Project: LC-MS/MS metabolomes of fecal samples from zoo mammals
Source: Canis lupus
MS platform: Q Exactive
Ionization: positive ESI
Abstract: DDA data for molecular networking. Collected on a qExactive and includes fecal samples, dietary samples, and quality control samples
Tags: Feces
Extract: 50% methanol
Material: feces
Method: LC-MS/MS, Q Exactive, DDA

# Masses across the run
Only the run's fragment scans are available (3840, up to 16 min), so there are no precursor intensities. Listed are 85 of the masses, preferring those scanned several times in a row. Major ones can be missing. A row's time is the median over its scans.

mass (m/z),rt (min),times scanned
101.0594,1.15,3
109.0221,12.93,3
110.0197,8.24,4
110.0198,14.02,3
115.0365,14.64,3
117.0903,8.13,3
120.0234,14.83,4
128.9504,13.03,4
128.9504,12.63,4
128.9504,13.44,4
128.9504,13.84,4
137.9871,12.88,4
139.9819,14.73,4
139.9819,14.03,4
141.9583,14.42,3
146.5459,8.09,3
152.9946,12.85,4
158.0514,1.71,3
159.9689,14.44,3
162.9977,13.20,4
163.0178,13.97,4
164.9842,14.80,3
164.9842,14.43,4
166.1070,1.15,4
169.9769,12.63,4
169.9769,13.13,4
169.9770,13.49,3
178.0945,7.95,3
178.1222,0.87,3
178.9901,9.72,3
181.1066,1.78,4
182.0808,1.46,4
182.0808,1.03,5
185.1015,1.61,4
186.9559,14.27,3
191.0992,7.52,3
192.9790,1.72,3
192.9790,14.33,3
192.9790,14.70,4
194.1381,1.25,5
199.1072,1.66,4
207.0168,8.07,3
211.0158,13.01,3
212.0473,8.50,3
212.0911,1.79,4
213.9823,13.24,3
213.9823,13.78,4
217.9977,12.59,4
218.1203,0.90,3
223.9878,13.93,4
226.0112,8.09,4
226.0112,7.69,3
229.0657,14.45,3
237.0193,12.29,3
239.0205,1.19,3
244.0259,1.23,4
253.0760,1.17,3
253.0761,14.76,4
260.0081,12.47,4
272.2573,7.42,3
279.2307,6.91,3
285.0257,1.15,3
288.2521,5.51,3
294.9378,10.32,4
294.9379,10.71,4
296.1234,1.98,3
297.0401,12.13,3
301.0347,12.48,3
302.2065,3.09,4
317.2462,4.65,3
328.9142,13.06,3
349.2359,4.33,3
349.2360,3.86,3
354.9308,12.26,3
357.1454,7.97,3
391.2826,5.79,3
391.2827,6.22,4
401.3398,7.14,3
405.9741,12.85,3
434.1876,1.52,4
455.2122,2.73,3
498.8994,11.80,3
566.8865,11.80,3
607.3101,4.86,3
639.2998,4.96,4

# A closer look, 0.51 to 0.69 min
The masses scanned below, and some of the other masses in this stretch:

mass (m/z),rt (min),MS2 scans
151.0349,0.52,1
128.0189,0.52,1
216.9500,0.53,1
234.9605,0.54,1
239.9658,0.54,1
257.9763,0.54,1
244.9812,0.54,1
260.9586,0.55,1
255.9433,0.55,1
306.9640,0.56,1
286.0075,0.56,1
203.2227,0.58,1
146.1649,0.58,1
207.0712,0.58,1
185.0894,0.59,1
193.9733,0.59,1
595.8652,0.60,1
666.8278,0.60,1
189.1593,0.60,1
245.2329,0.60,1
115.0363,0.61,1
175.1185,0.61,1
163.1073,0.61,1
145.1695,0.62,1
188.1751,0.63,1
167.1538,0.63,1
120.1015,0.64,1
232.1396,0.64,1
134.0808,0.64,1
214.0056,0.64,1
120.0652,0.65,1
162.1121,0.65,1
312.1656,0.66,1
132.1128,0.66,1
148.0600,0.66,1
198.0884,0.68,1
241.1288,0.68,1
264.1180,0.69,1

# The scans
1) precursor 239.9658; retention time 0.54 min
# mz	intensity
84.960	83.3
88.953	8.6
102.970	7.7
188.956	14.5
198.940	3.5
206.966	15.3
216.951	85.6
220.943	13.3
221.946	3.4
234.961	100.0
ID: Likely inorganic or metal-containing ion.

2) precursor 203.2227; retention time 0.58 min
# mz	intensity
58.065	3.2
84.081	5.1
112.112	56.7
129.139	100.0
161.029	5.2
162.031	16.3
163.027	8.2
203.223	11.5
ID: Putatively Spermine (C10H26N4, [M+H]+): NCCCNCCCCNCCCN.
Annotated peaks: m/z 58.065 C3H8N+; m/z 84.081 C5H10N+; m/z 129.139 C7H17N2+ (piece *CCCCNCCCN); m/z 203.223 precursor

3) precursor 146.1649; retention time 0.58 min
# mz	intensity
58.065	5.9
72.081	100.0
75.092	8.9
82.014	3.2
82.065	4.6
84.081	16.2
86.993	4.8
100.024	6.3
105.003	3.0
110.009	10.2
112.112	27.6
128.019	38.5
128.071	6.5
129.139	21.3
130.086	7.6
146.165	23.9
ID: Best structure, with high confidence: spermidine, NCCCCNCCCN (C7H19N3, [M+H]+).
Annotated peaks: m/z 58.065 C3H8N+ loss of C4H12N2; m/z 72.081 C4H10N+ (piece *CCCCN); m/z 75.092 C3H11N2+ loss of C4H9N; m/z 129.139 C7H17N2+ loss of NH3; m/z 146.165 precursor
Chance of each structure for C7H19N3 [M+H]+: spermidine, NCCCCNCCCN, p=0.90; not listed, p=0.10

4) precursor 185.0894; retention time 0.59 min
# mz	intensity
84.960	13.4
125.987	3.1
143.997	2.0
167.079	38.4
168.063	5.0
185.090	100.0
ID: Tentatively 5-hydroxylysine, NCC(O)CCC(N)C(=O)O (C6H14N2O3, [M+Na]+).
Annotated peaks: m/z 167.079 C6H12N2NaO2+ loss of H2O; m/z 168.063 C6H11NNaO3+ loss of NH3; m/z 185.090 precursor
Chance of each structure for C6H14N2O3 [M+Na]+: 5-hydroxylysine, NCC(O)CCC(N)C(=O)O, p=0.55; not listed, p=0.45

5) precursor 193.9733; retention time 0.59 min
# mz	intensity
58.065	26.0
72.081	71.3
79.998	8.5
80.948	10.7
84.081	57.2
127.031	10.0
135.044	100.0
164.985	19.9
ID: No annotation.

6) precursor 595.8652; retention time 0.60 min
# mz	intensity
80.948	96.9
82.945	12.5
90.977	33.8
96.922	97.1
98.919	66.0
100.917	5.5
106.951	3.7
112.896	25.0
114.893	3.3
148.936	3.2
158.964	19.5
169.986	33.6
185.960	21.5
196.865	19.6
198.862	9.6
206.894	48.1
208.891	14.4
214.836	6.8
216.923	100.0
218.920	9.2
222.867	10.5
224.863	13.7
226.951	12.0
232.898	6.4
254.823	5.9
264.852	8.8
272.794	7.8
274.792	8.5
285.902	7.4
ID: Likely inorganic or metal-containing ion.

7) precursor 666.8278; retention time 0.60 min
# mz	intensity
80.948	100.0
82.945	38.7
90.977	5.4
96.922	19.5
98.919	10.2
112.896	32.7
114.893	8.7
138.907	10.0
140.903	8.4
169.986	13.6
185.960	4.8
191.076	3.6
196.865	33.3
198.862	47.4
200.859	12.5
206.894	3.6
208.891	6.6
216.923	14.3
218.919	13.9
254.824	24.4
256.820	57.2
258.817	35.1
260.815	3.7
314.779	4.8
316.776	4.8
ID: Likely inorganic or metal-containing ion.

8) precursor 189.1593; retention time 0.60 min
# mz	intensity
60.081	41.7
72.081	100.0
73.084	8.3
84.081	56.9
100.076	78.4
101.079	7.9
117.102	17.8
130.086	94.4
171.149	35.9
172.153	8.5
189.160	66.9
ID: Composition C9H21N2O2+; not identified further.
Annotated peaks: m/z 60.081 C3H10N+; m/z 72.081 C4H10N+; m/z 84.081 C5H10N+; m/z 100.076 C5H10NO+ loss of C4H11NO; m/z 117.102 C5H13N2O+ loss of C4H8O; m/z 130.086 C6H12NO2+ loss of C3H9N; m/z 171.149 C9H19N2O+ loss of H2O; m/z 189.160 precursor

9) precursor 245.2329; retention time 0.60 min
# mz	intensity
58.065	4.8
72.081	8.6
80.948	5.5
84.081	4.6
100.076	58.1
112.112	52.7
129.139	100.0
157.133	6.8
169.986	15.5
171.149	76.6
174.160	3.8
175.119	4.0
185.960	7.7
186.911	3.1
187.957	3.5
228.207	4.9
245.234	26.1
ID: C12H28N4O, seen as [M+H]+. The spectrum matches N1-acetylspermine, CC(=O)NCCCNCCCCNCCCN (MSI level 2).
Annotated peaks: m/z 58.065 C3H8N+; m/z 72.081 C4H10N+; m/z 84.081 C5H10N+; m/z 100.076 C5H10NO+ (piece *CCCNC(C)=O); m/z 112.112 C7H14N+; m/z 129.139 C7H17N2+ (piece *CCCCNCCCN); m/z 171.149 C9H19N2O+ (piece *CCCCNCCCNC(C)=O); m/z 245.234 precursor

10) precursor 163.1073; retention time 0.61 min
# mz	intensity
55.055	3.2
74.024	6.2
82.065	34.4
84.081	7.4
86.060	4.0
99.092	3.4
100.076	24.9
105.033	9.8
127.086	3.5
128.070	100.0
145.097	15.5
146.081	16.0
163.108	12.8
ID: Comes out with scan 4, and the two masses fit one molecule, C6H14N2O3, as [M+Na]+ there and [M+H]+ here. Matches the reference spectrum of 5-hydroxylysine. Formula C6H14N2O3, ion [M+H]+, structure NCC(O)CCC(N)C(=O)O.
Annotated peaks: m/z 55.055 C4H7+; m/z 74.024 C2H4NO2+ loss of C4H11NO; m/z 82.065 C5H8N+; m/z 84.081 C5H10N+ loss of CH5NO3; m/z 99.092 C5H11N2+ loss of CH2O2 + H2O; m/z 100.076 C5H10NO+ loss of CH5NO2; m/z 127.086 C6H11N2O+ loss of 2 H2O; m/z 128.070 C6H10NO2+ loss of H2O + NH3; m/z 145.097 C6H13N2O2+ loss of H2O; m/z 146.081 C6H12NO3+ loss of NH3; m/z 163.108 precursor

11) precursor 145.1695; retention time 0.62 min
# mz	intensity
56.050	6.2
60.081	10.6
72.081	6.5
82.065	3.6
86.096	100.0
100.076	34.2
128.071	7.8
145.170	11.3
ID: Composition C8H21N2+; not identified further.
Annotated peaks: m/z 56.050 C3H6N+; m/z 60.081 C3H10N+ loss of C5H11N; m/z 72.081 C4H10N+ loss of C4H11N; m/z 86.096 C5H12N+ loss of C3H9N; m/z 145.170 precursor
Chance of each structure for C8H21N2 [M]+: C[N+](C)(C)CCCCCN, p=0.39; not listed, p=0.61

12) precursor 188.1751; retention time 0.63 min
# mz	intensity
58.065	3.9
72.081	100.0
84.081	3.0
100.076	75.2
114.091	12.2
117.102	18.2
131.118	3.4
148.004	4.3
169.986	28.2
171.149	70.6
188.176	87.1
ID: Level 2: N1-Acetylspermidine | C9H21N3O | [M+H]+ | CC(=O)NCCCNCCCCN.
Annotated peaks: m/z 58.065 C3H8N+; m/z 72.081 C4H10N+ (piece *CCCCN); m/z 84.081 C5H10N+; m/z 100.076 C5H10NO+ (piece *CCCNC(C)=O); m/z 114.091 C6H12NO+ loss of C3H10N2; m/z 117.102 C5H13N2O+ (piece *NCCCNC(C)=O); m/z 131.118 C6H15N2O+ (piece *CNCCCNC(C)=O); m/z 171.149 C9H19N2O+ loss of NH3; m/z 188.176 precursor

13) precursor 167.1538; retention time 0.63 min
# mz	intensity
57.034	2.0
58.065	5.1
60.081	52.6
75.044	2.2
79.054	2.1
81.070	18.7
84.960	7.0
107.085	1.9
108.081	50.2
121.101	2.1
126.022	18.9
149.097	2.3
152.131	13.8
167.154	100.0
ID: Composition C10H19N2+; not identified further.
Annotated peaks: m/z 58.065 C3H8N+; m/z 60.081 C3H10N+; m/z 81.070 C6H9+ loss of C4H10N2; m/z 108.081 C7H10N+ loss of C3H9N; m/z 167.154 precursor

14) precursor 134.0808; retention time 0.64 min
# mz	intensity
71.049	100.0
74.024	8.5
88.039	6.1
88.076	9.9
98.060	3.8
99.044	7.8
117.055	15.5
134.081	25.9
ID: Composition C5H12NO3+; not identified further.
Annotated peaks: m/z 71.049 C4H7O+ loss of CH5NO2; m/z 74.024 C2H4NO2+ loss of C3H8O; m/z 88.039 C3H6NO2+ loss of C2H6O; m/z 88.076 C4H10NO+ loss of CH2O2; m/z 99.044 C5H7O2+ loss of H2O + NH3; m/z 117.055 C5H9O3+ loss of NH3; m/z 134.081 precursor

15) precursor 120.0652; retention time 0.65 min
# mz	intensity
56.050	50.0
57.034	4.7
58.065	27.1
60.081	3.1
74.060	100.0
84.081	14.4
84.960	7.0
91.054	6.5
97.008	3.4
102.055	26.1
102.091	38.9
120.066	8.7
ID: Ion C4H10NO3+, likely [M+H]+ of C4H9NO3; structure open.
Annotated peaks: m/z 56.050 C3H6N+ loss of CH2O2 + H2O; m/z 57.034 C3H5O+ loss of CH5NO2; m/z 58.065 C3H8N+ loss of CH2O3; m/z 74.060 C3H8NO+ loss of CH2O2; m/z 102.055 C4H8NO2+ loss of H2O; m/z 120.066 precursor
Chance of each structure for C4H9NO3 [M+H]+: threonine, CC(O)C(N)C(=O)O, p=0.15; not listed, p=0.85

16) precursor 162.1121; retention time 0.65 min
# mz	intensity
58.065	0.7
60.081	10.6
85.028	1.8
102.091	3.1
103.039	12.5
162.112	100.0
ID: Composition C7H16NO3+; not identified further.
Annotated peaks: m/z 58.065 C3H8N+; m/z 60.081 C3H10N+; m/z 85.028 C4H5O2+; m/z 102.091 C5H12NO+ loss of C2H4O2; m/z 103.039 C4H7O3+ loss of C3H9N; m/z 162.112 precursor

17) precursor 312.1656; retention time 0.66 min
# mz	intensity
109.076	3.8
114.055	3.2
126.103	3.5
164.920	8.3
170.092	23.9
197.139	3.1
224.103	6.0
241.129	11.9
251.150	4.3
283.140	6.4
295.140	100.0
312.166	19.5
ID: Ion C13H22N5O4+, likely [M+H]+ of C13H21N5O4; structure open.
Annotated peaks: m/z 170.092 C7H12N3O2+; m/z 224.103 C10H14N3O3+ loss of C3H8N2O; m/z 241.129 C10H17N4O3+ loss of C3H5NO; m/z 251.150 C12H19N4O2+ loss of CH3NO2; m/z 283.140 C12H19N4O4+ loss of CH3N; m/z 295.140 C13H19N4O4+ loss of NH3; m/z 312.166 precursor
Chance of each structure for C13H21N5O4 [M+H]+: Cn1cncc1CC(NC(=O)CCNC(=O)CCN)C(=O)O (in silico), p=0.21; not listed, p=0.79

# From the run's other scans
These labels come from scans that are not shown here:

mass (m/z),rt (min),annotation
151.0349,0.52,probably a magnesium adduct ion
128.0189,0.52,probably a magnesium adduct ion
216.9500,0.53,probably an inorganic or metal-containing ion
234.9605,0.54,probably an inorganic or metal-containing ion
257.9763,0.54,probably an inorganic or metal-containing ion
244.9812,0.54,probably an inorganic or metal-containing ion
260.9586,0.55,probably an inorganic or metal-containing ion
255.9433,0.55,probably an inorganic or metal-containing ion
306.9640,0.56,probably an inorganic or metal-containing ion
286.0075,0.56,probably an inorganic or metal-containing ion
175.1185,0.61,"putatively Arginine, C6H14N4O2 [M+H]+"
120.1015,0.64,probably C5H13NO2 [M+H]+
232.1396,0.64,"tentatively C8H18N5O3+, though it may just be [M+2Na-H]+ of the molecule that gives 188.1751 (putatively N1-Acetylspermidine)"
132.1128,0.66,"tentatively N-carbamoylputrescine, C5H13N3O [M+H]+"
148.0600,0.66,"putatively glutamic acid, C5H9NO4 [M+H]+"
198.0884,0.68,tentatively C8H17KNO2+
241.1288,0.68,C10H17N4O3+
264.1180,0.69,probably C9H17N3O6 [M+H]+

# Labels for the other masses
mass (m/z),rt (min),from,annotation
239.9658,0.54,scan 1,probably an inorganic or metal-containing ion
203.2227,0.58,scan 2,"putatively Spermine, C10H26N4 [M+H]+"
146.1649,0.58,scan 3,"spermidine, C7H19N3 [M+H]+"
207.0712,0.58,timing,probably [M+2Na-H]+ of the molecule that gives 163.1073 (putatively 5-hydroxylysine)
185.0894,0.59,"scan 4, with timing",probably [M+Na]+ of the molecule that gives 163.1073 (putatively 5-hydroxylysine)
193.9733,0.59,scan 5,unlabelled
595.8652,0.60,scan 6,probably an inorganic or metal-containing ion
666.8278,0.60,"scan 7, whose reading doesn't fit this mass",unlabelled
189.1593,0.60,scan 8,C9H21N2O2+
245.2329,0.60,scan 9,"putatively N1-acetylspermine, C12H28N4O [M+H]+"
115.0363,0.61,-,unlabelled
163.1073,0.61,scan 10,"putatively 5-hydroxylysine, C6H14N2O3 [M+H]+"
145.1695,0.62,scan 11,C8H21N2+
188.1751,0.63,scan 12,"putatively N1-Acetylspermidine, C9H21N3O [M+H]+"
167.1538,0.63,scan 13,C10H19N2+
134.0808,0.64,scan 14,C5H12NO3+
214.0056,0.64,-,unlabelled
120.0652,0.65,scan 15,probably C4H9NO3 [M+H]+
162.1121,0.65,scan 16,C7H16NO3+
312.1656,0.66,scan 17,probably C13H21N5O4 [M+H]+

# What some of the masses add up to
- At 0.61 min, 3 masses probably come from one molecule, putatively 5-hydroxylysine (C6H14N2O3): 163.1073 [M+H]+, 185.0894 [M+Na]+ and 207.0712 [M+2Na-H]+.